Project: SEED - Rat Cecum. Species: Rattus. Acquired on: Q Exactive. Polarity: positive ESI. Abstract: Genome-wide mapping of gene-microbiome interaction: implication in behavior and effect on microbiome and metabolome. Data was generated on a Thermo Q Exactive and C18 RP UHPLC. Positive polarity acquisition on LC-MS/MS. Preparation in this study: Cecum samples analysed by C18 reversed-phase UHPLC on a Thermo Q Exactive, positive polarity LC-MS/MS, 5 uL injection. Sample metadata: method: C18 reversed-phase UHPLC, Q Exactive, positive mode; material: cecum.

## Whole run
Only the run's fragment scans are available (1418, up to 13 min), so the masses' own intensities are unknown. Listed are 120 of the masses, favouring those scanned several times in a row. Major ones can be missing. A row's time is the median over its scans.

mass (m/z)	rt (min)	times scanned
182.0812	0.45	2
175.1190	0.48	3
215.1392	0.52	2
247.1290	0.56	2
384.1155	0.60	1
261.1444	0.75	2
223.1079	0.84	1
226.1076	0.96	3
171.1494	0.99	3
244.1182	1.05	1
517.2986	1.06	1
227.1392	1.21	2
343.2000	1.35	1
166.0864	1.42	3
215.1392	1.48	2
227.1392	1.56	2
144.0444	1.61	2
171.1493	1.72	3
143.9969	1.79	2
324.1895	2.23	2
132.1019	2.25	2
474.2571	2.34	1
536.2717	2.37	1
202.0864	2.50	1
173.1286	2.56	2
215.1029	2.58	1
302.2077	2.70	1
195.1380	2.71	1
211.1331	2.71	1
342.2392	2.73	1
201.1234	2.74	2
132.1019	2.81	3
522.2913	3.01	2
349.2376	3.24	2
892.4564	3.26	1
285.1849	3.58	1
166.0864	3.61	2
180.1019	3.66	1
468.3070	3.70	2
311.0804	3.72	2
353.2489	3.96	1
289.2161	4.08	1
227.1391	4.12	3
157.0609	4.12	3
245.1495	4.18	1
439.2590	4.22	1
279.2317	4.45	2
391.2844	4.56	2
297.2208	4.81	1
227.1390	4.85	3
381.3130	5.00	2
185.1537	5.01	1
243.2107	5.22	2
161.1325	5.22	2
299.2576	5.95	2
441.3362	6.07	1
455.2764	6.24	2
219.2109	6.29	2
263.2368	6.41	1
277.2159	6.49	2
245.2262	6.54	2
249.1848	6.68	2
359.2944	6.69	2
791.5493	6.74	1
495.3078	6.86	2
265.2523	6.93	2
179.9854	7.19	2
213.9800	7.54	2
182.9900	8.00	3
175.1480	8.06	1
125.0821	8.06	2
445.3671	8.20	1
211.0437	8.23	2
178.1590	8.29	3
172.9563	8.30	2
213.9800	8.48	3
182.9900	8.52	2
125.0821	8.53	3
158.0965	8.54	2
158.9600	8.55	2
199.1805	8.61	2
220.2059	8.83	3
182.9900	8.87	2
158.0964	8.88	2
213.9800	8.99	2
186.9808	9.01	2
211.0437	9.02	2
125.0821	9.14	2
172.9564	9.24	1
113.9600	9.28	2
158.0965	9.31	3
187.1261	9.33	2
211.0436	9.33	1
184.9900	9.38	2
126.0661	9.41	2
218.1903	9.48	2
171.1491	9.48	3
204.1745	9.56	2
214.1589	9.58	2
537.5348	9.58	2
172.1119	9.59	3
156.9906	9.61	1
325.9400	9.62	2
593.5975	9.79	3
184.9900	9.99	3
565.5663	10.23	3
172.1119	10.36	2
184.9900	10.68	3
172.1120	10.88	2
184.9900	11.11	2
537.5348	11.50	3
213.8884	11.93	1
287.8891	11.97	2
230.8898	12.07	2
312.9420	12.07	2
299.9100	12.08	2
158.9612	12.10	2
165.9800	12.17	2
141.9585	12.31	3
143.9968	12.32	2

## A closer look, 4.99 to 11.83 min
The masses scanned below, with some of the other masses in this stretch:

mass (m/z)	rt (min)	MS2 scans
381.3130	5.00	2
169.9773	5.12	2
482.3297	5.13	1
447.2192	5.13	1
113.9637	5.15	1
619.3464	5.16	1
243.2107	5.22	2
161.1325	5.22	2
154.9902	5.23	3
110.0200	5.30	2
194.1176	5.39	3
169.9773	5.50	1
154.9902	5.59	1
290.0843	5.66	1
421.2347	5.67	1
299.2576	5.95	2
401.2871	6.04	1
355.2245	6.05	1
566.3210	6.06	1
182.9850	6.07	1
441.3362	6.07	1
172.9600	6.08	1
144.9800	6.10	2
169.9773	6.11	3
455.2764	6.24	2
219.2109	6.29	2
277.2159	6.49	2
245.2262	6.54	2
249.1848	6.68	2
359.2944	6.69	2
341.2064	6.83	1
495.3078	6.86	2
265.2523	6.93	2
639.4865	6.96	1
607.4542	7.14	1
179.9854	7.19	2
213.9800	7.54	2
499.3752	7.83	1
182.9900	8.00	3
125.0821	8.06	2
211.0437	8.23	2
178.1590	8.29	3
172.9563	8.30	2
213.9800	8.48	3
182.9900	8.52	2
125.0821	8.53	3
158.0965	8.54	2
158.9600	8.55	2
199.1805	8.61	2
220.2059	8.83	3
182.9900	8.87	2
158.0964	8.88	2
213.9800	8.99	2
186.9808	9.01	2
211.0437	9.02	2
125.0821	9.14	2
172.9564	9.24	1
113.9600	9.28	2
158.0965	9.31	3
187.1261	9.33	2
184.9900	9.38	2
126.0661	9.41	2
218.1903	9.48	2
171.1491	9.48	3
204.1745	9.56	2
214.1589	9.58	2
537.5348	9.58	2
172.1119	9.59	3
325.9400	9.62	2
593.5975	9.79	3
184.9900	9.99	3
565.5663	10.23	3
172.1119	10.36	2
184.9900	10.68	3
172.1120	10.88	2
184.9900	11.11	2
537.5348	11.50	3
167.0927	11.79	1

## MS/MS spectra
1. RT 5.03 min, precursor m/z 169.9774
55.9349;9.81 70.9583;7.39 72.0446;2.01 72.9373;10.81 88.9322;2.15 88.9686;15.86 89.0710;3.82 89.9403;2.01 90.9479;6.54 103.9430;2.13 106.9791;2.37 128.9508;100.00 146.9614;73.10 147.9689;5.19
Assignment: Reads as inorganic or metal-containing ion.

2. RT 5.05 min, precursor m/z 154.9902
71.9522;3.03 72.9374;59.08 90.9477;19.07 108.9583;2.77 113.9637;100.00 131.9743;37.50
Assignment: Reads as inorganic or metal-containing ion.

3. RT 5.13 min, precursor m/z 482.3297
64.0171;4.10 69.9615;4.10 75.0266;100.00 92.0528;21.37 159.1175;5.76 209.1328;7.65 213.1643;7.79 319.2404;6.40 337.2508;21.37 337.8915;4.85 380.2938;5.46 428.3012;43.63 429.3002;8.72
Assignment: Tentatively CSCCNC(=O)CCC(C)C1CCC2C3C(O)CC4CC(O)CCC4(C)C3CC(O)C12C (C27H47NO4S, [M+H]+). Likely class: Steroids and steroid derivatives.
Ranked candidates for C27H47NO4S [M+H]+:
51% CSCCNC(=O)CCC(C)C1CCC2C3C(O)CC4CC(O)CCC4(C)C3CC(O)C12C
23% CSCCNC(=O)CCC(C)C1CCC2C3C(O)C(O)C4CC(O)CCC4(C)C3CCC12C
26% other
Peak formulas, by exact mass:
380.2938 = C26H38NO+
213.1643 = C16H21+
209.1328 = C16H17+
159.1175 = C12H15+
92.0528 = C3H10NS+
75.0266 = C3H7S+

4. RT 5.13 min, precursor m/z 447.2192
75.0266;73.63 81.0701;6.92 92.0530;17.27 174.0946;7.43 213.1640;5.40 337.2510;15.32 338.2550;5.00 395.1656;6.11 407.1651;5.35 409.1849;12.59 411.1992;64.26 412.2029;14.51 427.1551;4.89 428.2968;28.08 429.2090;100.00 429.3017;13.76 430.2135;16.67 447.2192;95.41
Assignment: Precursor loses H2O to 429.2090, 2 H2O to 411.1992. Small ions: 81.0701 C6H9+.

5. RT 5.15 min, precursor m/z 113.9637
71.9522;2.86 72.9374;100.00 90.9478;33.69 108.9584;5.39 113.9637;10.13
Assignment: Reads as iron adduct ion (FeC2H4NO+).

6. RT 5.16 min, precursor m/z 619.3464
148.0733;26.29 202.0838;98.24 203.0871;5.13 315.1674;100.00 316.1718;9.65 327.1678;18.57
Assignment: [M+Na]+ of C33H48N4O6, probably Stercobilinogen, CCC1C(=O)NC(Cc2[nH]c(Cc3[nH]c(CC4NC(=O)C(C)C4CC)c(C)c3CCC(=O)O)c(CCC(=O)O)c2C)C1C.
Ranked candidates for C33H48N4O6 [M+Na]+:
77% Stercobilinogen, CCC1C(=O)NC(Cc2[nH]c(Cc3[nH]c(CC4NC(=O)C(C)C4CC)c(C)c3CCC(=O)O)c(CCC(=O)O)c2C)C1C
23% other
Peak formulas, by exact mass:
327.1678 = C17H24N2NaO3+
202.0838 = C10H13NNaO2+
148.0733 = C7H11NNaO+

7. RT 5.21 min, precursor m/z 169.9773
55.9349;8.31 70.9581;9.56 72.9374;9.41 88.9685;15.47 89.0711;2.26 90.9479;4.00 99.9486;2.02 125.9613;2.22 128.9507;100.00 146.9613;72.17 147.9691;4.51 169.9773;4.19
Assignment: Reads as inorganic or metal-containing ion.

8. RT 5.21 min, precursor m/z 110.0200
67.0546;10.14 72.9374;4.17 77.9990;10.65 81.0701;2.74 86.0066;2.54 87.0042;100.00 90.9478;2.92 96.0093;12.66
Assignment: Reads as inorganic or metal-containing ion. This scan alone may not settle the call.

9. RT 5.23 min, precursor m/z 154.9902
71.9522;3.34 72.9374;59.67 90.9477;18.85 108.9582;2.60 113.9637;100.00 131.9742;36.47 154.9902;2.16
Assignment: Reads as inorganic or metal-containing ion.

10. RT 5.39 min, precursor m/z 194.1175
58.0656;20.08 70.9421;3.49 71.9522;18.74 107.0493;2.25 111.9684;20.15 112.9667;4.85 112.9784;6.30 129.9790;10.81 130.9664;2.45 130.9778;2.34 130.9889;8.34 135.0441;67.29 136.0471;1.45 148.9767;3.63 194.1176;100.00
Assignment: C11H16NO2+; most likely C11H16NO2 as [M]+. No structure assigned.
Ranked candidates for C11H16NO2 [M]+:
48% (4-carboxyphenyl)methyl-trimethylazanium, C[N+](C)(C)Cc1ccc(C(=O)O)cc1
3% (3-carboxyphenyl)methyl-trimethylazanium, C[N+](C)(C)Cc1cccc(C(=O)O)c1
49% other
Peak formulas, by exact mass:
194.1176 = C11H16NO2+ (precursor)
135.0441 = C8H7O2+
58.0656 = C3H8N+

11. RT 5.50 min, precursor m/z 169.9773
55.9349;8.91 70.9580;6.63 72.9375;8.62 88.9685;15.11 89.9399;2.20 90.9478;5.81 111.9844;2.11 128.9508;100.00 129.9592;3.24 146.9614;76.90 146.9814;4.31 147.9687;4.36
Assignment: Reads as inorganic or metal-containing ion.

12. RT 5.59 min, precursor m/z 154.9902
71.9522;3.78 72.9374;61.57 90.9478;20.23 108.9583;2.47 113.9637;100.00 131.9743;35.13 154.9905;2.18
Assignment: Reads as inorganic or metal-containing ion.

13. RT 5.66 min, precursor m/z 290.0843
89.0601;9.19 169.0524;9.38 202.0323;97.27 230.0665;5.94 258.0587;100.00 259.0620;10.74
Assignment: C15H16NO3S+; most likely C15H15NO3S as [M+H]+. No structure assigned.
Peak formulas, by exact mass:
258.0587 = C14H12NO2S+
202.0323 = C11H8NOS+

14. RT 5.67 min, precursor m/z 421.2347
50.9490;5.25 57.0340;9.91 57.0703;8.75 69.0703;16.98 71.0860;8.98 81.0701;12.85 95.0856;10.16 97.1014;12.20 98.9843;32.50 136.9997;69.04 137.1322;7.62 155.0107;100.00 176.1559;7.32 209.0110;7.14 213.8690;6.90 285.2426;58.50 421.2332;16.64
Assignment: Likely the lipid LPG 14:0 (C20H41O9P, [M+H-2H2O]+).
Peak formulas, by exact mass:
421.2332 = C20H38O7P+ (precursor)
285.2426 = C17H33O3+
155.0107 = C3H8O5P+
137.1322 = C10H17+
136.9997 = C3H6O4P+
98.9843 = H4O4P+
97.1014 = C7H13+
95.0856 = C7H11+
81.0701 = C6H9+
71.0860 = C5H11+
69.0703 = C5H9+
57.0703 = C4H9+
57.0340 = C3H5O+

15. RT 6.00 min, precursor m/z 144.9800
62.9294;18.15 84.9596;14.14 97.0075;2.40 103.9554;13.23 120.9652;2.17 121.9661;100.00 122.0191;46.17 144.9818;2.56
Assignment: Reads as inorganic or metal-containing ion.

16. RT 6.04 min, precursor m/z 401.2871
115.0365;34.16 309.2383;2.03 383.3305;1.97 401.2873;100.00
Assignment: C20H42NaO6+; most likely C20H42O6 as [M+Na]+. No structure assigned.
Peak formulas, by exact mass:
401.2873 = C20H42NaO6+ (precursor)
115.0365 = C3H8NaO3+

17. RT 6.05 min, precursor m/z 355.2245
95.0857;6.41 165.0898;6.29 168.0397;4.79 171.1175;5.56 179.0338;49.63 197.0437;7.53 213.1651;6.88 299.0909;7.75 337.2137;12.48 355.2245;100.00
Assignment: Tentative composition C21H32NaO3+. This scan alone may not settle the call.

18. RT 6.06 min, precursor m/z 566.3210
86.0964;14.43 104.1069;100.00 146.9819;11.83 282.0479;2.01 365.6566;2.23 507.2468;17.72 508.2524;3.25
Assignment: A weak lead: LPC 20:4, C28H50NO7P, [M+Na]+.
Peak formulas, by exact mass:
507.2468 = C25H41NaO7P+
146.9819 = C2H5NaO4P+
104.1069 = C5H14NO+
86.0964 = C5H12N+

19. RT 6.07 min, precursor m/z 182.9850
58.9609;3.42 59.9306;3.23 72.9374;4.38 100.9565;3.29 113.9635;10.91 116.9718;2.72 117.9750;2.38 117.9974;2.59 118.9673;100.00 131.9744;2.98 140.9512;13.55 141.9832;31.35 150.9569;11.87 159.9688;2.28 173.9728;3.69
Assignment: Reads as inorganic or metal-containing ion.

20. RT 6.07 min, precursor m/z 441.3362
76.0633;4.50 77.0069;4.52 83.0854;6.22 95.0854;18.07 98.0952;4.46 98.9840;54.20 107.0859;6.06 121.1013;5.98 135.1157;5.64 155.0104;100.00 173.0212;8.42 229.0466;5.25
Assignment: The ion is C29H45O3+. This scan alone may not settle the call. Some main peaks are unassigned, so the spectrum may be mixed.

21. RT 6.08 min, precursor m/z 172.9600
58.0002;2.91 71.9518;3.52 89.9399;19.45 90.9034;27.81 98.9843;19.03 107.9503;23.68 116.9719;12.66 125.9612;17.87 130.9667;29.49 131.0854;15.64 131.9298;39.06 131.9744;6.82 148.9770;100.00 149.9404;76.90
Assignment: Reads as inorganic or metal-containing ion.

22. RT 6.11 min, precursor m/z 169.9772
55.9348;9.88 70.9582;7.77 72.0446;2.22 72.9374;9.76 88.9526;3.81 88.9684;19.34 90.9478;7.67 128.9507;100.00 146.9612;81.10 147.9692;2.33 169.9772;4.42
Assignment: Reads as inorganic or metal-containing ion.

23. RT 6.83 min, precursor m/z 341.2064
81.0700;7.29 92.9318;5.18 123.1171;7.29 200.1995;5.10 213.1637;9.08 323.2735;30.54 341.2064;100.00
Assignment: Small ions: 123.1171 C9H15+, 81.0700 C6H9+.

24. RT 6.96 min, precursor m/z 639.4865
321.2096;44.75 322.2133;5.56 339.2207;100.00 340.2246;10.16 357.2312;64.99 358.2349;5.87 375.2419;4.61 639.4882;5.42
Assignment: Candidate ion formulas, none certain: C34H73O6P2+, score 0.18.

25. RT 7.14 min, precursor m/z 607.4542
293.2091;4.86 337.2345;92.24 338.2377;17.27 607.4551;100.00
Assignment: Tentative composition C34H64NaO7+.
Peak formulas, by exact mass:
607.4551 = C34H64NaO7+ (precursor)
337.2345 = C18H34NaO4+
293.2091 = C16H30NaO3+

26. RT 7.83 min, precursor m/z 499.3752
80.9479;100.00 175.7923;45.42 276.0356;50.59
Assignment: Tentative composition C30H52NaO4+.

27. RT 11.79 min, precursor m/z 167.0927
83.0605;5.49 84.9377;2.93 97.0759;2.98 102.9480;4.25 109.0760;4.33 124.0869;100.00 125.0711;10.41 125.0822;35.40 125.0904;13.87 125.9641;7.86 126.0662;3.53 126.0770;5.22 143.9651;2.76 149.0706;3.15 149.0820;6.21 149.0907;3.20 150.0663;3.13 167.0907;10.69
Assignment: C7H11N4O+; most likely C7H10N4O as [M+H]+. No structure assigned.
Ranked candidates for C7H10N4O [M+H]+:
6% N-(2-amino-6-methylpyrimidin-4-yl)acetamide, CC(=O)Nc1cc(C)nc(N)n1
5% CC(=O)Nc1nnc(C)c(C)n1 (in silico)
89% other
Peak formulas, by exact mass:
149.0820 = C7H9N4+
125.0822 = C5H9N4+
125.0711 = C6H9N2O+
124.0869 = C6H10N3+
109.0760 = C6H9N2+
83.0605 = C4H7N2+

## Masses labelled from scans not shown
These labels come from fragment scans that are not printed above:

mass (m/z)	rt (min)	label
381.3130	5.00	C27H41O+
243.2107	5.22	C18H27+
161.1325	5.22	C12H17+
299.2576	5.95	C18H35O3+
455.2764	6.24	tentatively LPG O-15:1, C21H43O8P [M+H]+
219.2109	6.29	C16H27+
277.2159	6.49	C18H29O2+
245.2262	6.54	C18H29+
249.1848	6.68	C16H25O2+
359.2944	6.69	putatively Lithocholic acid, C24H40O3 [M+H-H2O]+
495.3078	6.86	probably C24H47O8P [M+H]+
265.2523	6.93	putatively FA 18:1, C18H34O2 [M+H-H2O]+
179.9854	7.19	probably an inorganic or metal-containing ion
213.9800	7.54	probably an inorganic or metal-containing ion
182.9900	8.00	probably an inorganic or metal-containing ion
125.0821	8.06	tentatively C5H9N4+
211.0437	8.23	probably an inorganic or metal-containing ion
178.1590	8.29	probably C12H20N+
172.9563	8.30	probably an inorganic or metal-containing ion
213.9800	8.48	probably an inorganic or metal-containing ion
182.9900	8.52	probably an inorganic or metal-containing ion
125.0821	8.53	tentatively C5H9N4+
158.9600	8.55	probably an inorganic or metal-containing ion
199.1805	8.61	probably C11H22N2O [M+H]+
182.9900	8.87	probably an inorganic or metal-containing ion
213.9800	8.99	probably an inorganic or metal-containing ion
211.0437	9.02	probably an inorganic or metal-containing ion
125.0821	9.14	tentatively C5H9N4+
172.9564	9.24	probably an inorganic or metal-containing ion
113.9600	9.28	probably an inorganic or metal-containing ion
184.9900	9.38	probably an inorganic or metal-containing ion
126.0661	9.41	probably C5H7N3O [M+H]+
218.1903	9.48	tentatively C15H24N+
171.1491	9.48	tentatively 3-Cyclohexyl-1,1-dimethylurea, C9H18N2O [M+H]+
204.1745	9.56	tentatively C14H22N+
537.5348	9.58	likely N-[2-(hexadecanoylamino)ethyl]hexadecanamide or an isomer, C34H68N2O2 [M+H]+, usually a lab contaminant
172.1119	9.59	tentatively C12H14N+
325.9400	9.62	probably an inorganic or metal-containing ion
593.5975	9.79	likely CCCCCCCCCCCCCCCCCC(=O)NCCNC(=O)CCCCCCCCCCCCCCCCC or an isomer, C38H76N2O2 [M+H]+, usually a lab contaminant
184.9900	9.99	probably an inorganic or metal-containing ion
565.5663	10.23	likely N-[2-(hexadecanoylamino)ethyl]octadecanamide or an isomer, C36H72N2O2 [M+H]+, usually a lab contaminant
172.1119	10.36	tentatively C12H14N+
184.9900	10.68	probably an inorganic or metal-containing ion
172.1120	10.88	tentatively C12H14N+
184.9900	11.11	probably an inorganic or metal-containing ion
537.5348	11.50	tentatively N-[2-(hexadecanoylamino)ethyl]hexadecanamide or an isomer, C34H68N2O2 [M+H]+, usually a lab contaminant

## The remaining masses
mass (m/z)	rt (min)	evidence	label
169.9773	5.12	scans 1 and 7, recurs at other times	probably an inorganic or metal-containing ion (perhaps background, or a peak's tail)
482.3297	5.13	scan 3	tentatively CSCCNC(=O)CCC(C)C1CCC2C3C(O)CC4CC(O)CCC4(C)C3CC(O)C12C, C27H47NO4S [M+H]+
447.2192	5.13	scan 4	unknown
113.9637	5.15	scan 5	probably an iron adduct ion
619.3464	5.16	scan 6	likely Stercobilinogen, C33H48N4O6 [M+Na]+
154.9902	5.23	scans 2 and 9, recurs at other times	probably an inorganic or metal-containing ion (perhaps background, or a peak's tail)
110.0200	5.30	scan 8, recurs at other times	probably an inorganic or metal-containing ion (perhaps background, or a peak's tail)
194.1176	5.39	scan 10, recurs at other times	probably C11H16NO2 [M]+ (perhaps background, or a peak's tail)
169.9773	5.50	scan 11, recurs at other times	probably an inorganic or metal-containing ion (perhaps background, or a peak's tail)
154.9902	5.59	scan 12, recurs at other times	probably an inorganic or metal-containing ion (perhaps background, or a peak's tail)
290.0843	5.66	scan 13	probably C15H15NO3S [M+H]+
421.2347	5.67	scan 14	likely LPG 14:0, C20H41O9P [M+H-2H2O]+
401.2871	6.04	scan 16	probably C20H42O6 [M+Na]+
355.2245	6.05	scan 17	tentatively C21H32NaO3+
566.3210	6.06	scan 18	tentatively LPC 20:4, C28H50NO7P [M+Na]+
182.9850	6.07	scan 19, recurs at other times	probably an inorganic or metal-containing ion (perhaps background, or a peak's tail)
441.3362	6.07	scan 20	probably C29H45O3+ (the spectrum may be mixed)
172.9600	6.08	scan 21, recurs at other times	probably an inorganic or metal-containing ion (perhaps background, or a peak's tail)
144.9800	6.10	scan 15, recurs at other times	probably an inorganic or metal-containing ion (perhaps background, or a peak's tail)
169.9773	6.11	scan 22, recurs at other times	probably an inorganic or metal-containing ion (perhaps background, or a peak's tail)
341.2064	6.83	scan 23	unknown
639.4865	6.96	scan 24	unknown
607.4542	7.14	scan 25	tentatively C34H64NaO7+
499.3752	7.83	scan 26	tentatively C30H52NaO4+
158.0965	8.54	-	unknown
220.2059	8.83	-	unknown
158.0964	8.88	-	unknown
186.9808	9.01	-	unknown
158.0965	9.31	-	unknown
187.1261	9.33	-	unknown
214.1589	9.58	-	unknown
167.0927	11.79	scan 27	probably C7H10N4O [M+H]+